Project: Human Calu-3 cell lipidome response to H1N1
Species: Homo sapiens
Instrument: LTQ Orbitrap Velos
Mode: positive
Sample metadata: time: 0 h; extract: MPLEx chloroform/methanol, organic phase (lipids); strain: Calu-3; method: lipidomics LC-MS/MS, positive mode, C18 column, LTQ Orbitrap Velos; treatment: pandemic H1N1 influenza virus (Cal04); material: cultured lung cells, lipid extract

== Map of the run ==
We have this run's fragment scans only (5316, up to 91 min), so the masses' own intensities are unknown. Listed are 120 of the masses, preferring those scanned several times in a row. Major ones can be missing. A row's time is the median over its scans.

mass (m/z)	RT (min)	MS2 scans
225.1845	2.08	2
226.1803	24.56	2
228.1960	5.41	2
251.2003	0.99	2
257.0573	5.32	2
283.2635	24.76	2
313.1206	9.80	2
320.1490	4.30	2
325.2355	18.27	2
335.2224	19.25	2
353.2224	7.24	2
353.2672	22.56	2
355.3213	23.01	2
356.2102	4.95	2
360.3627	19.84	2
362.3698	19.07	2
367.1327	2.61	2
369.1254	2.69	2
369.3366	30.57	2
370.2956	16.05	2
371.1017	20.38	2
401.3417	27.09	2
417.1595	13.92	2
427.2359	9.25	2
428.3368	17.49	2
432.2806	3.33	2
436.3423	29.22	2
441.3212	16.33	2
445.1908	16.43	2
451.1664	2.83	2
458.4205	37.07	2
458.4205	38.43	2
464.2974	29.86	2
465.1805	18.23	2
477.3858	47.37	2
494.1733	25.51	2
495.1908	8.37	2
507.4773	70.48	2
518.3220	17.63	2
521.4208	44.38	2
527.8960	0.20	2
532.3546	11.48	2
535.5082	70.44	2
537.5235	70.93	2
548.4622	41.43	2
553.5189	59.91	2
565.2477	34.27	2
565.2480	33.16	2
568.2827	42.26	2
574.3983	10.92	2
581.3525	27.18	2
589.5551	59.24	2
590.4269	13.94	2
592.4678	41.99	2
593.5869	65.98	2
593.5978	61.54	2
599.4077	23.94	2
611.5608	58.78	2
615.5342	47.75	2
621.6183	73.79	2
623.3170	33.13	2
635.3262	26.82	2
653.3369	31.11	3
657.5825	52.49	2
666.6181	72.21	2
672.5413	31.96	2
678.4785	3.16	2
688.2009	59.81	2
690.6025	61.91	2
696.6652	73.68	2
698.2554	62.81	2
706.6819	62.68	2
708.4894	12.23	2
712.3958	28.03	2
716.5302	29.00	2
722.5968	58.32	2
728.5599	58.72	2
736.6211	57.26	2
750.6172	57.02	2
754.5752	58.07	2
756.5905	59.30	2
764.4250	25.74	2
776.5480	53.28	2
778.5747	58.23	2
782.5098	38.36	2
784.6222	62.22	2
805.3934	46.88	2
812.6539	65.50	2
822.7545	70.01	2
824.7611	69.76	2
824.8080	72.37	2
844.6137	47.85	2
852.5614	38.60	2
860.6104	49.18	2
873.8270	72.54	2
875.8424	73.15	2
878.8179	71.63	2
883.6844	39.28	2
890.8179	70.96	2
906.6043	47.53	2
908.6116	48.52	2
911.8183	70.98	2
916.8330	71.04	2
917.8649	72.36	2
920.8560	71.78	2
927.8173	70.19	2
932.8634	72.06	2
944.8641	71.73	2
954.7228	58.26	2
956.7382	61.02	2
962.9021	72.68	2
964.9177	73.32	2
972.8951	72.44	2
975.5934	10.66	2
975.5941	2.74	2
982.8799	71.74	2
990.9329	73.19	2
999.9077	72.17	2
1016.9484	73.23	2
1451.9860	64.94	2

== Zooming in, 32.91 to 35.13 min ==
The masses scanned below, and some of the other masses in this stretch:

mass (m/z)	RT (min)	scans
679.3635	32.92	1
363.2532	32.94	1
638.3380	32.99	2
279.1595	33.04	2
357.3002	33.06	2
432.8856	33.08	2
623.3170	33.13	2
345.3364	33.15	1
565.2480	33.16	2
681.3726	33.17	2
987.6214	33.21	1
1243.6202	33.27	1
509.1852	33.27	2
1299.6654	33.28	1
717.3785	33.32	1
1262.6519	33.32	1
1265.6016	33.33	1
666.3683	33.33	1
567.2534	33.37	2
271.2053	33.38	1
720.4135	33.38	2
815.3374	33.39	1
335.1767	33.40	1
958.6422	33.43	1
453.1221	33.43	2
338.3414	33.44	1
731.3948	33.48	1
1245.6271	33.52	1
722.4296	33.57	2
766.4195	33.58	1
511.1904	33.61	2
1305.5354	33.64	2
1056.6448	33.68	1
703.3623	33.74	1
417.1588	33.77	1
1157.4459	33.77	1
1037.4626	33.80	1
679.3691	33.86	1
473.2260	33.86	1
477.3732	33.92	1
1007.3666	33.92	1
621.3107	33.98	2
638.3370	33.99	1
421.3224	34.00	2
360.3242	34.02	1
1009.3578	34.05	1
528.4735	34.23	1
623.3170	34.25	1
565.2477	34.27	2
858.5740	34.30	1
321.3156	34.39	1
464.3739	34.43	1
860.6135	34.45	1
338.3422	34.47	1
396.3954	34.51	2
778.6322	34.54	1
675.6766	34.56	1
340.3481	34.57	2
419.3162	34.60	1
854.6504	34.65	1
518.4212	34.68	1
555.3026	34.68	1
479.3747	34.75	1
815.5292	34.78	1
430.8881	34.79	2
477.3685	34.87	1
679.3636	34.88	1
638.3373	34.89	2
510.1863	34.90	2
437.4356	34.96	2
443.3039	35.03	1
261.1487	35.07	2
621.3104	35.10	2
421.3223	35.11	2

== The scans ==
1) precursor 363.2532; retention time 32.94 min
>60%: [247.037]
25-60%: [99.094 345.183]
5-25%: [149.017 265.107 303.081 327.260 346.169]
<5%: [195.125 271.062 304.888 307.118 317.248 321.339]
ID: Ion formula C22H35O4+; adduct and structure open. A better scan would help confirm this. Much of the strong signal is not assigned to this ion.

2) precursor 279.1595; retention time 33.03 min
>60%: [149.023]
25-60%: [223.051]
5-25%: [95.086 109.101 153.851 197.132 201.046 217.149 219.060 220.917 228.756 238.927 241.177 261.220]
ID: C16H23O4+; most likely C16H22O4 as [M+H]+. No structure assigned. Confidence 0.83.
Peak formulas, by exact mass:
m/z 197.132 C15H17+
m/z 149.023 C8H5O3+
m/z 109.101 C8H13+
m/z 95.086 C7H11+
Structure candidates for C16H22O4 [M+H]+, most likely first:
Dibutyl phthalate, CCCCOC(=O)c1ccccc1C(=O)OCCCC: 0.13
Diisobutyl phthalate, CC(C)COC(=O)c1ccccc1C(=O)OCC(C)C: 0.03
other: 0.84

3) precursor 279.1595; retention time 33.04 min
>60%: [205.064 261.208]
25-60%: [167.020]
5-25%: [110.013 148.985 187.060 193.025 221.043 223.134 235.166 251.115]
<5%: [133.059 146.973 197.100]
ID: Ion formula C16H23O4+; adduct and structure open. A better scan would help confirm this. Much of the strong signal is not assigned to this ion.

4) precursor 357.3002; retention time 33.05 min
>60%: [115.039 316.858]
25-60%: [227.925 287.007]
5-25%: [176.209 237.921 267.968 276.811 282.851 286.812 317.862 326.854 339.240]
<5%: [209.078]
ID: Best ion formula, uncertain: C21H41O4+. Much of the strong signal is not assigned to this ion.

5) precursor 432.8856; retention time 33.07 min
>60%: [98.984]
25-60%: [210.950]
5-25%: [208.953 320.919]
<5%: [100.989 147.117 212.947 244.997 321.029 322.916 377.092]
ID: Reads as inorganic or metal-containing ion. Confidence 0.80.

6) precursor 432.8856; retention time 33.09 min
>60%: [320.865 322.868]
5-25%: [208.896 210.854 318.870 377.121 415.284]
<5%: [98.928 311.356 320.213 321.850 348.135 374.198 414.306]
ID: Reads as inorganic or metal-containing ion. A better scan would help confirm this. Confidence 0.78.

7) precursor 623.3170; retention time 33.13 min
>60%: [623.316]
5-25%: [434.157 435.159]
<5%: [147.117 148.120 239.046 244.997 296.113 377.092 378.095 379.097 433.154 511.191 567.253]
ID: Best ion formula, uncertain: C33H51O7P2+. The selected precursor is its M+2 isotope peak.

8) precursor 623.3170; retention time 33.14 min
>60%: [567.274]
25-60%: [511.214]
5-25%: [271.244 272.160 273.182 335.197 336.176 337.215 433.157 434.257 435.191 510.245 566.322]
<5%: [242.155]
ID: Best ion formula, uncertain: C33H51O7P2+. The selected precursor is its M+2 isotope peak.

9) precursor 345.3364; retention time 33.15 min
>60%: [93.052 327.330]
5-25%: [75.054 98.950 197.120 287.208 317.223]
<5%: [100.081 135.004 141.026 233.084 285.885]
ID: Best ion formula, uncertain: C21H45O3+.

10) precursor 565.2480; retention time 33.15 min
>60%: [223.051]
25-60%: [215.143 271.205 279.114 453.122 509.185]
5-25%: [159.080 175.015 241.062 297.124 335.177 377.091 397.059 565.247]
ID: Best ion formula, uncertain: C29H43O7P2+. Confidence 0.58.
Peak formulas, by exact mass:
m/z 565.247 C29H43O7P2+ (precursor)
m/z 509.185 C25H35O7P2+
m/z 453.122 C21H27O7P2+
m/z 397.059 C17H19O7P2+
m/z 377.091 C15H23O7P2+
m/z 335.177 C19H28O3P+
m/z 297.124 C15H22O4P+
m/z 279.114 C15H20O3P+
m/z 271.205 C19H27O+
m/z 241.062 C11H14O4P+
m/z 223.051 C11H12O3P+
m/z 215.143 C15H19O+
m/z 175.015 C6H8O4P+
m/z 159.080 C11H11O+

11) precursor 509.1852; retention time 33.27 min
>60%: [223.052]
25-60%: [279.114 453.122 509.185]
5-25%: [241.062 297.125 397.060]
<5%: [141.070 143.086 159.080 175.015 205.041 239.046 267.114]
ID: Reads as metal adduct ion. Confidence 0.66.

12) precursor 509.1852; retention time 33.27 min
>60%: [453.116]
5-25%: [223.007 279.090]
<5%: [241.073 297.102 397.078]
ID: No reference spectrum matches. No formula scored well.

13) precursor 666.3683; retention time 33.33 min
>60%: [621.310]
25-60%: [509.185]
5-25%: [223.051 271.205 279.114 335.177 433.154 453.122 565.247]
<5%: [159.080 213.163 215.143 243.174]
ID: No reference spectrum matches. Ranked ion formulas (unconfirmed): C29H57NNaO14+ 0.08. Losses from the precursor: C2H7N to 621.310.

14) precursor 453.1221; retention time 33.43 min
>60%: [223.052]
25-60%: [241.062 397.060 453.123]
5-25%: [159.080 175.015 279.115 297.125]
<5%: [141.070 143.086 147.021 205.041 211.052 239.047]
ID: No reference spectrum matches. Ranked ion formulas (unconfirmed): C21H27O7P2+ 0.21. Losses from the precursor: C4H8 to 397.060.

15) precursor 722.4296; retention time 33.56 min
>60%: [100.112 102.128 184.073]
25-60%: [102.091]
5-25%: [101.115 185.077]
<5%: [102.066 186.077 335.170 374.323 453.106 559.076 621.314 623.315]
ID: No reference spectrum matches. No formula scored well. By mass alone: 102.128 C6H16N+, 102.091 C5H12NO+, 100.112 C6H14N+.

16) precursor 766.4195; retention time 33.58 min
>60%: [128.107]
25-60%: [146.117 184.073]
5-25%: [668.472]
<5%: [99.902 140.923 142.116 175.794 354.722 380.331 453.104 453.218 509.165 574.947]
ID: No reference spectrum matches. No formula scored well. By mass alone: 146.117 C7H16NO2+, 128.107 C7H14NO+.

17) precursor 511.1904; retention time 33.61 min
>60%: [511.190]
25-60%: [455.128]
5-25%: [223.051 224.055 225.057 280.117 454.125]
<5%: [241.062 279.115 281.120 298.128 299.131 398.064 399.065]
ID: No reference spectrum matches. Ranked ion formulas (unconfirmed): C27H31N2O6S+ 0.32. Losses from the precursor: C4H8 to 455.128.

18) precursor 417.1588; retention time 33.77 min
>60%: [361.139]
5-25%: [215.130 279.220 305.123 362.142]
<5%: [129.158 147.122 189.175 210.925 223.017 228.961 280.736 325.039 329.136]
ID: Best ion formula, uncertain: C19H31O6P2+. A better scan would help confirm this.

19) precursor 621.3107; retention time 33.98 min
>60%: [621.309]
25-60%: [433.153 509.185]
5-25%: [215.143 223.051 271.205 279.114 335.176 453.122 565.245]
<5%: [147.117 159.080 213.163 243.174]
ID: C33H51O7P2+; most likely C33H50O7P2 as [M+H]+. No structure assigned. Confidence 0.96.
Peak formulas, by exact mass:
m/z 621.309 C33H51O7P2+ (precursor)
m/z 565.245 C29H43O7P2+
m/z 509.185 C25H35O7P2+
m/z 453.122 C21H27O7P2+
m/z 433.153 C19H31O7P2+
m/z 335.176 C19H28O3P+
m/z 279.114 C15H20O3P+
m/z 271.205 C19H27O+
m/z 243.174 C17H23O+
m/z 223.051 C11H12O3P+
m/z 215.143 C15H19O+
m/z 213.163 C16H21+
m/z 159.080 C11H11O+
m/z 147.117 C11H15+

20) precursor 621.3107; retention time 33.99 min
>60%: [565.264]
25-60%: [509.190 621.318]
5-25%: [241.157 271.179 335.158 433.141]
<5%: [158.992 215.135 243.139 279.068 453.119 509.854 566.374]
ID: Ion formula C33H51O7P2+; adduct and structure open. A better scan would help confirm this.

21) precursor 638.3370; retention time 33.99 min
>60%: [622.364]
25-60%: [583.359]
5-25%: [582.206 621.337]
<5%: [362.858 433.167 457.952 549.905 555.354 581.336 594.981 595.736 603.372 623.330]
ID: Best ion formula, uncertain: C33H54NO7P2+. This ion alone may not settle the call. Much of the strong signal is not assigned to this ion.

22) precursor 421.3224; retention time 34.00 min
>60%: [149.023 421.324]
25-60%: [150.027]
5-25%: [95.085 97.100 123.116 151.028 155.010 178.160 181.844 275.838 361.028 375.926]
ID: Best ion formula, uncertain: C26H43O4+. The selected precursor is its M+2 isotope peak.

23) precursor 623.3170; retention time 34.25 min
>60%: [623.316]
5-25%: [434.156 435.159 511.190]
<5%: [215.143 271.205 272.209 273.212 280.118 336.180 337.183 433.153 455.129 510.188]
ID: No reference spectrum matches. No formula scored well.

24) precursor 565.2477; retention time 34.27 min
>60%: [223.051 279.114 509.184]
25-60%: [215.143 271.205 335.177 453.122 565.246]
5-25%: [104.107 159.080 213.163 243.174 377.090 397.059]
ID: Best ion formula, uncertain: C29H43O7P2+. Confidence 0.58.
Peak formulas, by exact mass:
m/z 565.246 C29H43O7P2+ (precursor)
m/z 509.184 C25H35O7P2+
m/z 453.122 C21H27O7P2+
m/z 397.059 C17H19O7P2+
m/z 377.090 C15H23O7P2+
m/z 335.177 C19H28O3P+
m/z 279.114 C15H20O3P+
m/z 271.205 C19H27O+
m/z 243.174 C17H23O+
m/z 223.051 C11H12O3P+
m/z 215.143 C15H19O+
m/z 213.163 C16H21+
m/z 159.080 C11H11O+

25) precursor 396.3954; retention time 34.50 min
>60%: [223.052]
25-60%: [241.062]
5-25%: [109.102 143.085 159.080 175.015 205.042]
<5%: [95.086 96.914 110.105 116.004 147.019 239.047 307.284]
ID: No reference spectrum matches. No formula scored well. By mass alone: 143.085 C11H11+, 109.102 C8H13+.

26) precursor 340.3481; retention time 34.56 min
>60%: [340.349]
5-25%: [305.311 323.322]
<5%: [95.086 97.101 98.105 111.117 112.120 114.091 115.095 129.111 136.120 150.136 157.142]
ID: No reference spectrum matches. No formula scored well. Losses from the precursor: NH3 to 323.322, H2O + NH3 to 305.311. By mass alone: 114.091 C6H12NO+, 111.117 C8H15+, 97.101 C7H13+, 95.086 C7H11+.

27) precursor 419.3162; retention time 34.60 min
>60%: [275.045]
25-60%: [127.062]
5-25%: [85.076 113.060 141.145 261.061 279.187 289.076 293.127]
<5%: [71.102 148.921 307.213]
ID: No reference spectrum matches. No formula scored well. By mass alone: 113.060 C6H9O2+, 85.076 C4H9N2+.

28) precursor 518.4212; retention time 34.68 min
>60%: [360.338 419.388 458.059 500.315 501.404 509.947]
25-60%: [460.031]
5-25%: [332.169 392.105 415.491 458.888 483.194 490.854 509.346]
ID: Best ion formula, uncertain: C32H56NO4+. Much of the strong signal is not assigned to this ion.

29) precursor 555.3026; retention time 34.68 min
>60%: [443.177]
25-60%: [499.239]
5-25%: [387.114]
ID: C36H44O3P+; most likely C36H43O3P as [M+H]+. No structure assigned. Confidence 0.86.
Peak formulas, by exact mass:
m/z 499.239 C32H36O3P+
m/z 443.177 C28H28O3P+
m/z 387.114 C24H20O3P+

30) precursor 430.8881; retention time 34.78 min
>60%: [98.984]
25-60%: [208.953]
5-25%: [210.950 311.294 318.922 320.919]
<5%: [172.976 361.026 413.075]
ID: Reads as inorganic or metal-containing ion. Confidence 0.80.

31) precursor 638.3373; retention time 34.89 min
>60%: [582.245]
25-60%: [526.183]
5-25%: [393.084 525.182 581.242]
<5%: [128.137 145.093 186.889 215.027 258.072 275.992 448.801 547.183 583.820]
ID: Best ion formula, uncertain: C33H54NO7P2+. This ion alone may not settle the call. Much of the strong signal is not assigned to this ion.

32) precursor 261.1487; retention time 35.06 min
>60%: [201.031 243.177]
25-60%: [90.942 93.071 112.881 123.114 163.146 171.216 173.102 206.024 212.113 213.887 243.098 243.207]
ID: Ion formula C16H21O3+; adduct and structure open. This ion alone may not settle the call.

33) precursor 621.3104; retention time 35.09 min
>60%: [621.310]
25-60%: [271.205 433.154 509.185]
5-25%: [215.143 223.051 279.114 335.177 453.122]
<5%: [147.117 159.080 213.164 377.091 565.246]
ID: C33H51O7P2+; most likely C33H50O7P2 as [M+H]+. No structure assigned. Confidence 0.96.
Peak formulas, by exact mass:
m/z 621.310 C33H51O7P2+ (precursor)
m/z 565.246 C29H43O7P2+
m/z 509.185 C25H35O7P2+
m/z 453.122 C21H27O7P2+
m/z 433.154 C19H31O7P2+
m/z 377.091 C15H23O7P2+
m/z 335.177 C19H28O3P+
m/z 279.114 C15H20O3P+
m/z 271.205 C19H27O+
m/z 223.051 C11H12O3P+
m/z 215.143 C15H19O+
m/z 213.164 C16H21+
m/z 159.080 C11H11O+
m/z 147.117 C11H15+

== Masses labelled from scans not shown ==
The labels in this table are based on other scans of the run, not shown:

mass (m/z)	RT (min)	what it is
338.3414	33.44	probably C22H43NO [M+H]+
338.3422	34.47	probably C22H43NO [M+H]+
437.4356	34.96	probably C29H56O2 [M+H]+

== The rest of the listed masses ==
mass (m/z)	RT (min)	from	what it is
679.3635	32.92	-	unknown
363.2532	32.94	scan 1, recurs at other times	probably C22H35O4+ (the spectrum may be mixed) (perhaps background, or a peak's tail)
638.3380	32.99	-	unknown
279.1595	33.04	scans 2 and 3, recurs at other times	probably C16H22O4 [M+H]+ (perhaps background, or a peak's tail)
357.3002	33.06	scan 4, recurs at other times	tentatively C21H41O4+ (the spectrum may be mixed) (perhaps background, or a peak's tail)
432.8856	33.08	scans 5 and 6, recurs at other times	probably an inorganic or metal-containing ion (perhaps background, or a peak's tail)
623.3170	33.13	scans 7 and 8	perhaps an isotope peak of C33H51O7P2+
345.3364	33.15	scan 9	tentatively C21H45O3+
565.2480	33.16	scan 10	tentatively C29H43O7P2+
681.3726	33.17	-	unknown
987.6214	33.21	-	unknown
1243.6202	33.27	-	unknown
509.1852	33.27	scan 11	probably a metal adduct ion
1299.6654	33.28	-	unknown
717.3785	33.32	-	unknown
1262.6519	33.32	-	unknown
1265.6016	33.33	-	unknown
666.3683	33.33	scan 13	unknown
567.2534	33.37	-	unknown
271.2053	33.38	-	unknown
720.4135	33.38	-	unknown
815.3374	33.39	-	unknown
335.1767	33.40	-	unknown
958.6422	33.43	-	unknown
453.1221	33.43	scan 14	unknown
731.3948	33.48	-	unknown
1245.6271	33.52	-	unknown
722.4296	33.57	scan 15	unknown
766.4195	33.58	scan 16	unknown
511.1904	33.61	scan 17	unknown
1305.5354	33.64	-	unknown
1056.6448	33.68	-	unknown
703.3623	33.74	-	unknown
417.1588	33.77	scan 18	tentatively C19H31O6P2+
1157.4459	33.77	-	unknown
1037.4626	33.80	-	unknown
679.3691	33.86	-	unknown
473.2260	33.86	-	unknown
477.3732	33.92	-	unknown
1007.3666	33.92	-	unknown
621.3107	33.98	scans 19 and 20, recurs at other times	probably C33H50O7P2 [M+H]+ (perhaps background, or a peak's tail)
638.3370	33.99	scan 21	tentatively C33H54NO7P2+ (the spectrum may be mixed)
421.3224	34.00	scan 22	perhaps an isotope peak of C26H43O4+
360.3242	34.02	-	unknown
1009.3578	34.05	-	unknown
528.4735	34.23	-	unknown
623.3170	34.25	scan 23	unknown
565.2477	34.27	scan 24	tentatively C29H43O7P2+
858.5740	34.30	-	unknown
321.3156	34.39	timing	probably [M+H-NH3]+ of the molecule that gives 338.3422 (C22H43NO)
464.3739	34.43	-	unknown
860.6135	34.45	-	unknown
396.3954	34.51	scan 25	unknown
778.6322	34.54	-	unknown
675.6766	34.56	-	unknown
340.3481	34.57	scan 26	unknown
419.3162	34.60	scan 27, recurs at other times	unknown (perhaps background, or a peak's tail)
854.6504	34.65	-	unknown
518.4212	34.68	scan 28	tentatively C32H56NO4+ (the spectrum may be mixed)
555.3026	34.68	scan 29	probably C36H43O3P [M+H]+
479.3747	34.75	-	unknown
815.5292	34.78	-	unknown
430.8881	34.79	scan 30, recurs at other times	probably an inorganic or metal-containing ion (perhaps background, or a peak's tail)
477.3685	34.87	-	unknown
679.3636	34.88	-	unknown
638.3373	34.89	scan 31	tentatively C33H54NO7P2+ (the spectrum may be mixed)
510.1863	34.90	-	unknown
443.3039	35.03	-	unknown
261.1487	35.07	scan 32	probably C16H21O3+
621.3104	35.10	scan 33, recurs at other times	probably C33H50O7P2 [M+H]+ (perhaps background, or a peak's tail)
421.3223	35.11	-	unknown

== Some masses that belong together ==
- At 34.47 min, 2 masses probably come from one molecule, C22H43NO: 338.3422 [M+H]+ and 321.3156 [M+H-NH3]+.